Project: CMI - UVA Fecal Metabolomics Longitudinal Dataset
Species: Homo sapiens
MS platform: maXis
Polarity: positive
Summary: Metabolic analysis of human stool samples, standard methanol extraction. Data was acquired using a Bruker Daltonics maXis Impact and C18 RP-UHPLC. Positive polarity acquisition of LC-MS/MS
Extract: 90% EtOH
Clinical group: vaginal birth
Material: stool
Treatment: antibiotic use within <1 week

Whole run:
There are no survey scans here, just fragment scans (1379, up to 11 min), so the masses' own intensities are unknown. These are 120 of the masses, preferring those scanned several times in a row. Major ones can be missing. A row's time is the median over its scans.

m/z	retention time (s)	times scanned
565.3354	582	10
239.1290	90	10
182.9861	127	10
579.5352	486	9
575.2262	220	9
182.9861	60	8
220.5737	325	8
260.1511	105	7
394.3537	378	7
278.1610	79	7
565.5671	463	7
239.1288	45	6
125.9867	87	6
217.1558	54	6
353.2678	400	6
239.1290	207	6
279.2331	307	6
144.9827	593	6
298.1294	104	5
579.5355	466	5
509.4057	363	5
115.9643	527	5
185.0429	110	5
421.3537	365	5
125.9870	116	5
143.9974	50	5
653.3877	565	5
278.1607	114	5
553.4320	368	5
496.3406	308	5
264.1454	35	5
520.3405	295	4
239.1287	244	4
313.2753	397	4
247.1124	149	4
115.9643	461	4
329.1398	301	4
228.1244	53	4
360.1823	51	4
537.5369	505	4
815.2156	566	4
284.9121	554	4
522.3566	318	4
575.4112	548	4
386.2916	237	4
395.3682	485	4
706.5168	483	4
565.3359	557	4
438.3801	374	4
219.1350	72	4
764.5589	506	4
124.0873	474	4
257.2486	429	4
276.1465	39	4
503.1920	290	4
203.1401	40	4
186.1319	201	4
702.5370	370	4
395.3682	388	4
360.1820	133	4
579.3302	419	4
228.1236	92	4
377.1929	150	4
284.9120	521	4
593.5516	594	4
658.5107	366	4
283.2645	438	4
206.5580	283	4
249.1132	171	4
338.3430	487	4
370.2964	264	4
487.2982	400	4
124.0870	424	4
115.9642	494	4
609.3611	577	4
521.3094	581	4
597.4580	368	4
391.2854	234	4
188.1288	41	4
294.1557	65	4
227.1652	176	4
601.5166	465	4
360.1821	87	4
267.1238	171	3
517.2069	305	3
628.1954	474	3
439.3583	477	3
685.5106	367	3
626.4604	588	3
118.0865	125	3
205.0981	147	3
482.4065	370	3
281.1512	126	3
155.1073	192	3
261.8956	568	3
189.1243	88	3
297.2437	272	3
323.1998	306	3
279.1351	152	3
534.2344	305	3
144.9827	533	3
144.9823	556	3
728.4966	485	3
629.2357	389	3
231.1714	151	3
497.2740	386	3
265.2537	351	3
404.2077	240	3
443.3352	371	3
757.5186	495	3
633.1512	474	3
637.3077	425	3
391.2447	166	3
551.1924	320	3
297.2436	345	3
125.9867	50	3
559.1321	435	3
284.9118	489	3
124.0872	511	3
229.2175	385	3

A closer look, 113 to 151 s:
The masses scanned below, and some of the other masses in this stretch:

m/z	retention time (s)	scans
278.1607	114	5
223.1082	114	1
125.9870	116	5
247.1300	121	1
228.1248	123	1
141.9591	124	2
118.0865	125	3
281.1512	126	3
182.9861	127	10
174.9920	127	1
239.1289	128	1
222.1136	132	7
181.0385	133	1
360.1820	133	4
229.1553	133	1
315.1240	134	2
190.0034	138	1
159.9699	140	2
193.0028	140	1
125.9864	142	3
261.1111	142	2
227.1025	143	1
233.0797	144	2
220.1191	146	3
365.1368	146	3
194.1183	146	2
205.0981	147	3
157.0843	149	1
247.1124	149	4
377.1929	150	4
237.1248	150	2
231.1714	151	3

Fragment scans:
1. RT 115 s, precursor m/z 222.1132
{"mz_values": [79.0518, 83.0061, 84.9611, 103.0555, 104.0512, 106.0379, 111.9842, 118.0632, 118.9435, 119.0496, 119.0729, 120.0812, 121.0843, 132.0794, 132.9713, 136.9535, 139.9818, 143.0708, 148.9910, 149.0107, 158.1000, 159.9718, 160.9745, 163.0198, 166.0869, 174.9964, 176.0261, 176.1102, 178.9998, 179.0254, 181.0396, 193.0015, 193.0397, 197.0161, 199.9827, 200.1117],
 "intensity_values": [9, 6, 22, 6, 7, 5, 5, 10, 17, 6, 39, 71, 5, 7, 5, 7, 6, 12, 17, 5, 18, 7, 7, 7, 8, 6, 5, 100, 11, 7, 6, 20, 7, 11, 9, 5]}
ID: Ion C12H16NO3+, likely [M+H]+ of C12H15NO3; structure open.

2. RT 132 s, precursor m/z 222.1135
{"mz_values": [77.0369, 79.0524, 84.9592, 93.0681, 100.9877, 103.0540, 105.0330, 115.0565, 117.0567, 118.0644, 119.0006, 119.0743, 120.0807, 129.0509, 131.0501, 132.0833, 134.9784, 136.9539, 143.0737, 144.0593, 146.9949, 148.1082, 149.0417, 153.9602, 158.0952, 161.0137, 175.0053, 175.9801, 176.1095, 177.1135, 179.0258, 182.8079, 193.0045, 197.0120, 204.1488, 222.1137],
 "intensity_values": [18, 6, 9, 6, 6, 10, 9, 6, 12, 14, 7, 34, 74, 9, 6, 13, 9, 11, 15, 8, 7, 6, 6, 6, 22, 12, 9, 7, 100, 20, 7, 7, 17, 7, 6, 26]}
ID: Ion C12H16NO3+, likely [M+H]+ of C12H15NO3; structure open.

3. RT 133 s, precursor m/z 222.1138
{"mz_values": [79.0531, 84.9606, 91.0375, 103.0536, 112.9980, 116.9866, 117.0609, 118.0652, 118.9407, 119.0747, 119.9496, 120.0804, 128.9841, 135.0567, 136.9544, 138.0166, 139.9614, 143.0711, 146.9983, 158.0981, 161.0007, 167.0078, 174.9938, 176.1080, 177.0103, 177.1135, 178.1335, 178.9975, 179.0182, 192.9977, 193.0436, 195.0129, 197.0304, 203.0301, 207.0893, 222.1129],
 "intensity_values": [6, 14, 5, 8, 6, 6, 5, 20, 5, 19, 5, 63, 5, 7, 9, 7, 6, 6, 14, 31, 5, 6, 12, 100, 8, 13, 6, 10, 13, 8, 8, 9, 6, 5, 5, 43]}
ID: Ion C12H16NO3+, likely [M+H]+ of C12H15NO3; structure open. (p = 0.82).
Assigned peaks:
  103.0536: C8H7+
  118.0652: C8H8N+
  120.0804: C8H10N+
  143.0711: C7H11O3+
  176.1080: C11H14NO+
  222.1129: C12H16NO3+ precursor

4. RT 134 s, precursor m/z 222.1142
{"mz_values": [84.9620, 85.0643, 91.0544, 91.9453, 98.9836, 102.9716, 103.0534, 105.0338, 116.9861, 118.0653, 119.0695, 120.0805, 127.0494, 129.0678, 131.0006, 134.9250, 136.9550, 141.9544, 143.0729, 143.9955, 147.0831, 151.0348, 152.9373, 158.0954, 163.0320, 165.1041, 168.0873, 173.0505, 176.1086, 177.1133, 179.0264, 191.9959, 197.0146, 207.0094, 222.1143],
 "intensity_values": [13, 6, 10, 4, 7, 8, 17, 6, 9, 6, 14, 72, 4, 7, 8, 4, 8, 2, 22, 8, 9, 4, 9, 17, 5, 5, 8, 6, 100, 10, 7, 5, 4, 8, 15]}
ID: Ion C12H16NO3+, likely [M+H]+ of C12H15NO3; structure open. A better scan would help confirm this. (p = 0.77).
Assigned peaks:
  85.0643: C5H9O+
  91.0544: C7H7+
  103.0534: C8H7+
  105.0338: C7H5O+
  118.0653: C8H8N+
  119.0695: C5H11O3+
  120.0805: C8H10N+
  143.0729: C10H9N+•
  176.1086: C11H14NO+
  222.1143: C12H16NO3+ precursor

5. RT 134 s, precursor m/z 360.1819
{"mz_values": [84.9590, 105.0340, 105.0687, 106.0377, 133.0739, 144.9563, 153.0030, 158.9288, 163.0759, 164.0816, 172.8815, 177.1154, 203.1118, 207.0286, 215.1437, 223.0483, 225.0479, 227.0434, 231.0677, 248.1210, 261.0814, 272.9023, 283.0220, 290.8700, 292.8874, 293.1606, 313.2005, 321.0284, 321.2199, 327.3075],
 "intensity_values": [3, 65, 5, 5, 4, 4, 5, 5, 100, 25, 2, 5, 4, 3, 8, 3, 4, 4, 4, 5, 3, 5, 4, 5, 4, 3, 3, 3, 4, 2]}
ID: The ion is C20H26NO5+. A better scan would help confirm this. (p = 0.96).
Assigned peaks:
  105.0340: C7H5O+
  163.0759: C10H11O2+
  215.1437: C15H19O+

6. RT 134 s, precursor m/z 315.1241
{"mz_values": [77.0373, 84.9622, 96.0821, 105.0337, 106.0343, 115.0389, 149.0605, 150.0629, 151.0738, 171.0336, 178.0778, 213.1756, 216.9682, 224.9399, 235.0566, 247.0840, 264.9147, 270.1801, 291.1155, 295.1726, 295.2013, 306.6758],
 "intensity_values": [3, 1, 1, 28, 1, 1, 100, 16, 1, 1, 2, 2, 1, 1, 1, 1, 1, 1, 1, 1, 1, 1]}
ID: [M+H]+ of C18H18O5; best candidate, uncertain: Diethylene glycol dibenzoate, O=C(OCCOCCOC(=O)c1ccccc1)c1ccccc1. Another ion of the same compound would help confirm this. (p = 0.54).
Assigned peaks:
  105.0337: C7H5O+
  149.0605: C9H9O2+

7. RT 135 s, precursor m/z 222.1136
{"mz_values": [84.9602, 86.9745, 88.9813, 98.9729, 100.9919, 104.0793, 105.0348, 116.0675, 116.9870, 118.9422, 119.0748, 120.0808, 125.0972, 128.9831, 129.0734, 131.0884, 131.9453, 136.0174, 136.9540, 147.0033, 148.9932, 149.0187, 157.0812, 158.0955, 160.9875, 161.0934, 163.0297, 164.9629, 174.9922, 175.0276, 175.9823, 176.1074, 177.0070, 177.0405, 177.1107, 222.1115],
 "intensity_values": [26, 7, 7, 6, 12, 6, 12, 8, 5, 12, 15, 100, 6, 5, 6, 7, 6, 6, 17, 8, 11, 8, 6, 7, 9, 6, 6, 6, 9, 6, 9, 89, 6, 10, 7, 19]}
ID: Ion C12H16NO3+, likely [M+H]+ of C12H15NO3; structure open. (p = 0.89).
Assigned peaks:
  105.0348: C7H5O+
  120.0808: C8H10N+
  125.0972: C8H13O+
  176.1074: C11H14NO+
  222.1115: C12H16NO3+ precursor

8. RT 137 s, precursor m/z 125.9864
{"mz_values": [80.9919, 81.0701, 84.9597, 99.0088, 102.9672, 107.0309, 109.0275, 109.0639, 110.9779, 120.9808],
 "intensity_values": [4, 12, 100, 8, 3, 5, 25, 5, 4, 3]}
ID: Likely inorganic or metal-containing ion. (p = 0.80)

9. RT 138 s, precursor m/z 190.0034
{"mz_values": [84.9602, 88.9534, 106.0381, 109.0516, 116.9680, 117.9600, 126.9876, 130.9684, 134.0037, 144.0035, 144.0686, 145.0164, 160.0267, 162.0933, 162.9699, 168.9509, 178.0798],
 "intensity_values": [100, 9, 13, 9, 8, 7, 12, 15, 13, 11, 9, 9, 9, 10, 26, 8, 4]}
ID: Likely inorganic or metal-containing ion. A better scan would help confirm this. (p = 0.77)

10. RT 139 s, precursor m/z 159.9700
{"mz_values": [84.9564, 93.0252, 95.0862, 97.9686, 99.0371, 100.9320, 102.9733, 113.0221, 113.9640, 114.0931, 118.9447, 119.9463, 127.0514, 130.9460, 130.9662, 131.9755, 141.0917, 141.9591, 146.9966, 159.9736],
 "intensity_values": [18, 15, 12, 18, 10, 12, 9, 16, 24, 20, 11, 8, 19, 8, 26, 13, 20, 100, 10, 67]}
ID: Neutral losses: H2O to 141.9591, CO to 131.9755, CH2O2 to 113.9640. Formula: undetermined. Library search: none.

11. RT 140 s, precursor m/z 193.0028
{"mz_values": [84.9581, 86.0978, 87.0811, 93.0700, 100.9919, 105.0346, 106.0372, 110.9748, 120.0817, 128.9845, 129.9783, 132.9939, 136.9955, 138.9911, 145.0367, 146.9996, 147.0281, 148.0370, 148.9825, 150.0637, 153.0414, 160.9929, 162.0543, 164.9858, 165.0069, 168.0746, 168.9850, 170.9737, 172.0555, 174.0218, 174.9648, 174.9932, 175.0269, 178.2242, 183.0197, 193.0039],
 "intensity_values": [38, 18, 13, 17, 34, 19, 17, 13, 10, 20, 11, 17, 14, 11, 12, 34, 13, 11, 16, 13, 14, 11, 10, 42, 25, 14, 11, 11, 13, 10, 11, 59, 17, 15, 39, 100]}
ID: Neutral losses: H2O to 174.9932, CO to 165.0069. Formula: undetermined. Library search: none.

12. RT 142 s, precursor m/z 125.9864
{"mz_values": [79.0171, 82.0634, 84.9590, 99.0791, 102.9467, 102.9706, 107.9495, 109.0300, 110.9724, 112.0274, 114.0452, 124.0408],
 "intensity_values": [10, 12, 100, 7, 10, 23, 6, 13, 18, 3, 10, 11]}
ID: Reads as calcium adduct ion (CaC3H4NO2+). (p = 0.89)

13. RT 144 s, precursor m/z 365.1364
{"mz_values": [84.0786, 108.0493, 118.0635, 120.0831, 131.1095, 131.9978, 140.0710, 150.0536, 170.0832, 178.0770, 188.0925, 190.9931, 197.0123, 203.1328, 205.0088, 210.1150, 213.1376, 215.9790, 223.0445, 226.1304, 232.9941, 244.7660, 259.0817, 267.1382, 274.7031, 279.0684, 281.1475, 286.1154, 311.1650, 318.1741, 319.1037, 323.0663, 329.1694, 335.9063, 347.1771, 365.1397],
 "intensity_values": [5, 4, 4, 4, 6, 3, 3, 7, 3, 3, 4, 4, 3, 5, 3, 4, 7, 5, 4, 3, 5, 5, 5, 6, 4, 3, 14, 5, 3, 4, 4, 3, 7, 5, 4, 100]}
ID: Tentative composition C20H22NaO5+. A better scan would help confirm this.

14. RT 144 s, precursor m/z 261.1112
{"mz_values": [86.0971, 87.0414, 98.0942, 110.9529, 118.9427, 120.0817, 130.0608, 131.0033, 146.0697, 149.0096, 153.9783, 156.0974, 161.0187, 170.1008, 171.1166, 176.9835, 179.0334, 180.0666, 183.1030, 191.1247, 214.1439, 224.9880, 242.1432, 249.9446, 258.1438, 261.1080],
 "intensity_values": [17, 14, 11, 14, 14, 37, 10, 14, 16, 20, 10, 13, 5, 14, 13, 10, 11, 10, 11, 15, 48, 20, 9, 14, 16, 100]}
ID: Small ions: 120.0817 C8H10N+, 86.0971 C5H12N+. Often a marker: 120.0817 (phenylalanine immonium), 86.0971 (leucine or isoleucine immonium); isomers are possible. Formula: undetermined. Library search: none.

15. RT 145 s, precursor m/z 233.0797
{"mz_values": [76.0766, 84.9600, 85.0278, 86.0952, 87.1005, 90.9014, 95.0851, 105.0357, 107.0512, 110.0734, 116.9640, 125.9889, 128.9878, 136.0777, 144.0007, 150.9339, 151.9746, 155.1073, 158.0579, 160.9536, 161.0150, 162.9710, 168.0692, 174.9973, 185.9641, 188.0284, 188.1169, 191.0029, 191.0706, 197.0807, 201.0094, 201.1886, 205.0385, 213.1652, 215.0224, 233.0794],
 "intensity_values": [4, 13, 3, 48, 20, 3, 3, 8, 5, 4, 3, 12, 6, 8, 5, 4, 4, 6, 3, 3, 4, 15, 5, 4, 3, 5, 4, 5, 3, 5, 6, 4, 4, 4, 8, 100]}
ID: Small ions: 76.0766 C3H10NO+. Formula: undetermined. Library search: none.

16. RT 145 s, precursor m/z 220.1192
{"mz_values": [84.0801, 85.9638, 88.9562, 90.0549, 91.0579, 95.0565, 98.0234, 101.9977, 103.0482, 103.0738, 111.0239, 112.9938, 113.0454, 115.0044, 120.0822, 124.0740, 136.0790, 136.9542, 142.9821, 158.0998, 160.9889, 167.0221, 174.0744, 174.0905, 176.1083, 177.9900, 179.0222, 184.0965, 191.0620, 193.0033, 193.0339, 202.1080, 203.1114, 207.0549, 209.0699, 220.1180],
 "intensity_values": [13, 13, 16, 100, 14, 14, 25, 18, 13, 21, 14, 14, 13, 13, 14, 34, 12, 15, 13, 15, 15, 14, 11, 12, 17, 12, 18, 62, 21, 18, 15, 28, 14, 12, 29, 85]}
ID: [M+H]+ of C9H17NO5; best candidate, uncertain: pantothenic acid, CC(C)(CO)C(O)C(=O)NCCC(=O)O.

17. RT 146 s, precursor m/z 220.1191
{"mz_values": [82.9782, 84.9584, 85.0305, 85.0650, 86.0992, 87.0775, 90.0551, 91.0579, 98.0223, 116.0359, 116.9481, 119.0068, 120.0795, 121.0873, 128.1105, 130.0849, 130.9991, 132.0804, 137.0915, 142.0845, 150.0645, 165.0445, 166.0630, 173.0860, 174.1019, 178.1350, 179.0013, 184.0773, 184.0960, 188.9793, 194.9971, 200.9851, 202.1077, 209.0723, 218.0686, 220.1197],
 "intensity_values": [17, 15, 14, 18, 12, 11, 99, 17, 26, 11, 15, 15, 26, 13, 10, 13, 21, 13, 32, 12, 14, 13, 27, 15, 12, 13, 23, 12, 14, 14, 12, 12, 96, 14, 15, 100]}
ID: [M+H]+ of C9H17NO5; best candidate, uncertain: pantothenic acid, CC(C)(CO)C(O)C(=O)NCCC(=O)O.

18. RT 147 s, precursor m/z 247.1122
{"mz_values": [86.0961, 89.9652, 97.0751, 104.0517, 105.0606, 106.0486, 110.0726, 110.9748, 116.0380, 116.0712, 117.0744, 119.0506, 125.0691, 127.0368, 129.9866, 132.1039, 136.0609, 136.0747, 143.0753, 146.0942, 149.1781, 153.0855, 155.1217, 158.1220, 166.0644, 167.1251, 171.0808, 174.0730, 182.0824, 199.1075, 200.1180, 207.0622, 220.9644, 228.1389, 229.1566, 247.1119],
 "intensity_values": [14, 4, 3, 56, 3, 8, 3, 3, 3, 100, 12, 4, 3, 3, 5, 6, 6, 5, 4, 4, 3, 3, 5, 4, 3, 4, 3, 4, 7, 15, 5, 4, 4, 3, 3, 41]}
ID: [M+H]+ of C10H18N2O3S; probably Methionylproline, CSCCC(N)C(=O)N1CCCC1C(=O)O or a near isomer. A better scan would help confirm this. (p = 0.70).
Assigned peaks:
  86.0961: C5H12N+
  116.0712: C5H10NO2+
  182.0824: C9H12NO3+
  199.1075: C9H15N2O3+
  247.1119: C10H19N2O3S+ precursor

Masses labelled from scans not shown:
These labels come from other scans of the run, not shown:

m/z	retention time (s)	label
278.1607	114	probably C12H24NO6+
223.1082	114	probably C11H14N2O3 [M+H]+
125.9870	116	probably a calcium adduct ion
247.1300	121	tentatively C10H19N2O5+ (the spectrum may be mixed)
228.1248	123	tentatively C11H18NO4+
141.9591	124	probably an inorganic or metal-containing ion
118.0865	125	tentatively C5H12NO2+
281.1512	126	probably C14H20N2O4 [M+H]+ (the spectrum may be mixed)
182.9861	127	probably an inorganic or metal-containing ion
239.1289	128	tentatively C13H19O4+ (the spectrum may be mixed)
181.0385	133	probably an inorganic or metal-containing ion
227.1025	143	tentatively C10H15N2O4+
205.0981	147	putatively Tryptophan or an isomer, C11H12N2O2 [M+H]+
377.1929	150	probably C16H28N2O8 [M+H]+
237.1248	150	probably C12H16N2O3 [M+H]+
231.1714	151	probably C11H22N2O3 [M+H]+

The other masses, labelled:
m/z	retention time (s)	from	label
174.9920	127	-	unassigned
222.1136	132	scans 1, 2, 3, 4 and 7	probably C12H15NO3 [M+H]+
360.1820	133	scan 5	probably C20H26NO5+
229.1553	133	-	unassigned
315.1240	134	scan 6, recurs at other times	tentatively Diethylene glycol dibenzoate, C18H18O5 [M+H]+, usually a lab contaminant (perhaps background, or a peak's tail)
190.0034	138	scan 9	probably an inorganic or metal-containing ion
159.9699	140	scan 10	unassigned
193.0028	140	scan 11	unassigned
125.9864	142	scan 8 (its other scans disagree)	probably an inorganic or metal-containing ion
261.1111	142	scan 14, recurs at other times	unassigned (perhaps background, or a peak's tail)
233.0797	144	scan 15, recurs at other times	unassigned (perhaps background, or a peak's tail)
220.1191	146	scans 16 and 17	tentatively pantothenic acid, C9H17NO5 [M+H]+
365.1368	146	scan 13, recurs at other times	tentatively C20H22NaO5+ (perhaps background, or a peak's tail)
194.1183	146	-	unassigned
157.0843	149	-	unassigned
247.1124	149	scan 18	likely Methionylproline or an isomer, C10H18N2O3S [M+H]+